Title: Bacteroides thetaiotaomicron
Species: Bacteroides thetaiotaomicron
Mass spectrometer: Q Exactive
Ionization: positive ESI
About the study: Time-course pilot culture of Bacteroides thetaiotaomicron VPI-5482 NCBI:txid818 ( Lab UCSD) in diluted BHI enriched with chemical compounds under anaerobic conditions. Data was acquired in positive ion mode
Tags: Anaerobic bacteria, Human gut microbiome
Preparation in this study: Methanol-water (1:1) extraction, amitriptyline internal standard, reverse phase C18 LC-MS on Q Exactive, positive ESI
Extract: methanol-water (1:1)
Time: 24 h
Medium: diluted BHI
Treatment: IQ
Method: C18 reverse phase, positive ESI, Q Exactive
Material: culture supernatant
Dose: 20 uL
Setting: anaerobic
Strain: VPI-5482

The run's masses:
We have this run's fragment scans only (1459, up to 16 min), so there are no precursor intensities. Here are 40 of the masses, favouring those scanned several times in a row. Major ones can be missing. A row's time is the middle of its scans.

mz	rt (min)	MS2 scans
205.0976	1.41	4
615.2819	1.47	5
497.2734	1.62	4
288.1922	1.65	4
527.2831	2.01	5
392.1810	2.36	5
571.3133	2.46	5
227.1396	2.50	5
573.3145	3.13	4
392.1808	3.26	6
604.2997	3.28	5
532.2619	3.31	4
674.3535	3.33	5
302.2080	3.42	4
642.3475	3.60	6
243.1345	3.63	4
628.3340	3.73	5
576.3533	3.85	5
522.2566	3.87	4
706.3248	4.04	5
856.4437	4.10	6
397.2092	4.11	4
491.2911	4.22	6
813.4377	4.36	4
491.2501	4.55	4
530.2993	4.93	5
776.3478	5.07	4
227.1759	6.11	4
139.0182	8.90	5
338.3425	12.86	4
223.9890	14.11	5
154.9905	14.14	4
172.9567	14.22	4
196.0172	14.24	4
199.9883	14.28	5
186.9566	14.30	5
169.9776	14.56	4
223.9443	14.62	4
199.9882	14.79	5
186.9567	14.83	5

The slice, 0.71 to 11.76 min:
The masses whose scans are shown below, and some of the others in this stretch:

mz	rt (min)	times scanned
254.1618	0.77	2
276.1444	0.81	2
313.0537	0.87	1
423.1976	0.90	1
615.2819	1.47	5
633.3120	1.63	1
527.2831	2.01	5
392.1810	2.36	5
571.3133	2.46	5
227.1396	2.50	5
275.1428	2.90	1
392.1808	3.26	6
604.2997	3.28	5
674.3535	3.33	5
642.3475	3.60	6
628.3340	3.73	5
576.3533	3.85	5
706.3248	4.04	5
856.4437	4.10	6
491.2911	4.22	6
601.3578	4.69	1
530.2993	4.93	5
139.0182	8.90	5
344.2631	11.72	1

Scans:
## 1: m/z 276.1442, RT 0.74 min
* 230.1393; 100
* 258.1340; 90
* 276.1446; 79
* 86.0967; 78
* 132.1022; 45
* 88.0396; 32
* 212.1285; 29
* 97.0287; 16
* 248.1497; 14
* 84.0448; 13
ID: Tentative composition C12H22NO6+. Estimated probability 0.80.
Peaks: 276.1446 precursor; 258.1340 C12H20NO5+ (H2O lost); 248.1497 C11H22NO5+ (CO lost); 230.1393 C11H20NO4+ (CH2O2 lost); 212.1285 C11H18NO3+ (CH2O2 + H2O lost); 132.1022 C6H14NO2+; 97.0287 C5H5O2+; 88.0396 C3H6NO2+; 86.0967 C5H12N+; 84.0448 C4H6NO+

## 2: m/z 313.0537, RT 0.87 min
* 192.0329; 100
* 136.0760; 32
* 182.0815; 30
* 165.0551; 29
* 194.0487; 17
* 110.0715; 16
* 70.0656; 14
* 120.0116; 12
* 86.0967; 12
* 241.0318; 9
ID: Ion C9H17N2O6S2+, likely [M+H]+ of C9H16N2O6S2; structure open. Estimated probability 1.00.
Peaks: 241.0318 C6H13N2O4S2+ (C3H4O2 lost); 194.0487 C6H12NO4S+; 192.0329 C6H10NO4S+; 165.0551 C9H9O3+; 136.0760 C8H10NO+; 120.0116 C3H6NO2S+; 86.0967 C5H12N+; 70.0656 C4H8N+
Possible structures for C9H16N2O6S2 [M+H]+ (probability): CC(O)C(=O)NC(CSSCC(N)C(=O)O)C(=O)O (in silico) (0.20); none of these (0.80)

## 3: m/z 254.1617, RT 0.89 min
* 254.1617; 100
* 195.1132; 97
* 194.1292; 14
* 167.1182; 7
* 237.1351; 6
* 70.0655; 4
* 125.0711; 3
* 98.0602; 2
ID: [M+H]+ of C11H19N5O2; a weak lead is Verpacamide A, NC(N)=NCCCC1NC(=O)C2CCCN2C1=O or something close to it. Estimated probability 0.60.
Peaks: 254.1617 precursor; 237.1351 C11H17N4O2+ (NH3 lost); 195.1132 C10H15N2O2+ (CH5N3 lost); 194.1292 C10H16N3O+ (CH4N2O lost); 167.1182 C9H15N2O+ (C2H5N3O lost); 70.0655 C4H8N+

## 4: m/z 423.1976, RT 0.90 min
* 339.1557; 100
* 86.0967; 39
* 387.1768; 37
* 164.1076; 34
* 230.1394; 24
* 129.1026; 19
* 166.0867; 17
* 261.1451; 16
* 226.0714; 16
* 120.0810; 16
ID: Ion C17H31N2O10+, likely [M+H]+ of C17H30N2O10; structure open. Estimated probability 0.95.
Peaks: 387.1768 C17H27N2O8+ (2 H2O lost); 339.1557 C16H23N2O6+; 261.1451 C11H21N2O5+; 230.1394 C11H20NO4+; 226.0714 C10H12NO5+; 166.0867 C9H12NO2+; 164.1076 C10H14NO+; 129.1026 C6H13N2O+; 120.0810 C8H10N+; 86.0967 C5H12N+
Possible structures for C17H30N2O10 [M+H]+ (probability): N-Fructosyl isoleucylglutamate, CCC(C)C(NCC1(O)OCC(O)C(O)C1O)C(=O)NC(CCC(=O)O)C(=O)O (0.14); CC(C)CC(NCC(=O)C(O)C(O)C(O)CO)C(=O)NC(CCC(=O)O)C(=O)O (in silico) (0.10); none of these (0.76)

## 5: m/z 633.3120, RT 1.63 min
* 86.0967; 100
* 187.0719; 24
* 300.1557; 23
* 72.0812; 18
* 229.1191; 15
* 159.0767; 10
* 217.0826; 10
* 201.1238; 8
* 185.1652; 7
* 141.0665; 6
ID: Ion C26H45N6O12+, likely [M+H]+ of C26H44N6O12; structure open. Estimated probability 0.99.
Peaks: 300.1557 C13H22N3O5+; 217.0826 C8H13N2O5+; 201.1238 C9H17N2O3+; 187.0719 C7H11N2O4+; 185.1652 C10H21N2O+; 159.0767 C6H11N2O3+; 141.0665 C6H9N2O2+; 86.0967 C5H12N+; 72.0812 C4H10N+
Possible structures for C26H44N6O12 [M+H]+ (probability): CCC(C)C(NC(=O)C(CCC(=O)O)NC(=O)CN)C(=O)NC(C(=O)NC(CCC(=O)O)C(=O)NC(CO)C(=O)O)C(C)C (in silico) (0.15); none of these (0.85)

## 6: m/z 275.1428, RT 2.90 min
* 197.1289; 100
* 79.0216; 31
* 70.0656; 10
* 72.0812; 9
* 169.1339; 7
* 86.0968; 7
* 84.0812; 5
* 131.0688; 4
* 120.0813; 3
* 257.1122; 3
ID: Ion C12H23N2O3S+; neutral C12H22N2O3S, RDBE 3; structure open.
Peaks: 197.1289 C10H17N2O2+ (C2H6OS lost); 169.1339 C9H17N2O+; 86.0968 C5H12N+; 84.0812 C5H10N+; 79.0216 C2H7OS+; 72.0812 C4H10N+; 70.0656 C4H8N+

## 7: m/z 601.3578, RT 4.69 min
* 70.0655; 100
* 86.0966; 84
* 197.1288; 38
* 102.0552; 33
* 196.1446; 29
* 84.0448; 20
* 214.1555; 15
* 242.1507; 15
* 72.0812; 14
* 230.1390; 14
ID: Ion C27H49N6O9+, likely [M+H]+ of C27H48N6O9; structure open. Estimated probability 0.92. Class: Carboxylic acids and derivatives.
Peaks: 242.1507 C11H20N3O3+; 230.1390 C11H20NO4+; 214.1555 C10H20N3O2+; 197.1288 C10H17N2O2+; 196.1446 C10H18N3O+; 102.0552 C4H8NO2+; 86.0966 C5H12N+; 84.0448 C4H6NO+; 72.0812 C4H10N+; 70.0655 C4H8N+

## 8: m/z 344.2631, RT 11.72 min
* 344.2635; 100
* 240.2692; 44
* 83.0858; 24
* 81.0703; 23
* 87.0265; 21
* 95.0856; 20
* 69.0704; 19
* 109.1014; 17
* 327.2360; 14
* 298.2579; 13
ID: Ion C19H38NO2S+, likely [M+H]+ of C19H37NO2S; structure open. Estimated probability 0.96. Class: Carboxylic acids and derivatives.
Peaks: 344.2635 precursor; 327.2360 C19H35O2S+ (NH3 lost); 240.2692 C16H34N+; 109.1014 C8H13+; 95.0856 C7H11+; 87.0265 C4H7S+; 83.0858 C6H11+; 81.0703 C6H9+; 69.0704 C5H9+
Possible structures for C19H37NO2S [M+H]+ (probability): CCCCCCCCCCCCCCCC1NC(C(=O)O)CS1 (in silico) (0.21); none of these (0.79)

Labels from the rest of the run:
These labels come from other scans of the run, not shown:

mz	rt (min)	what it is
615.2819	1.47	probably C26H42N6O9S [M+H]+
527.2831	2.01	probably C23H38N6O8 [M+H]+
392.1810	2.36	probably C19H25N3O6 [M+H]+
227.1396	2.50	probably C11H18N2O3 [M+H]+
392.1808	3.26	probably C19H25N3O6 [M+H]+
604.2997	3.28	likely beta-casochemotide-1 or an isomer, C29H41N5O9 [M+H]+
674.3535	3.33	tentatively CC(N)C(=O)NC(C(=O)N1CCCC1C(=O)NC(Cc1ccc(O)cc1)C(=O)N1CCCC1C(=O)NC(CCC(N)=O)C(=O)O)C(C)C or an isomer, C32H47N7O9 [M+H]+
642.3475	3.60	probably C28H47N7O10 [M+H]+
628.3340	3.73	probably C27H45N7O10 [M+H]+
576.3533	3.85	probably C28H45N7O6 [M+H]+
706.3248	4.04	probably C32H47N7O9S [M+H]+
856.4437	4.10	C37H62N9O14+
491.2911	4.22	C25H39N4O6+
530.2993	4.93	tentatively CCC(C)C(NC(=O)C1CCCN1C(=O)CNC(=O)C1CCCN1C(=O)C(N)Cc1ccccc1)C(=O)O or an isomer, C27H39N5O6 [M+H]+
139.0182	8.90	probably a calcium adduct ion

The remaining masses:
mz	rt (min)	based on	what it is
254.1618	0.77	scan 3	tentatively Verpacamide A or an isomer, C11H19N5O2 [M+H]+
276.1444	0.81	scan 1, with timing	tentatively C12H22NO6+, though it may just be [M+Na]+ of the molecule that gives 254.1618 (tentatively Verpacamide A or an isomer)
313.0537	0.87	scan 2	probably C9H16N2O6S2 [M+H]+
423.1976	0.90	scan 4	probably C17H30N2O10 [M+H]+
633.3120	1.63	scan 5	probably C26H44N6O12 [M+H]+
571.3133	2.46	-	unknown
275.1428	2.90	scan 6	C12H23N2O3S+
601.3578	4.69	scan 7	probably C27H48N6O9 [M+H]+
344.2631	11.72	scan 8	probably C19H37NO2S [M+H]+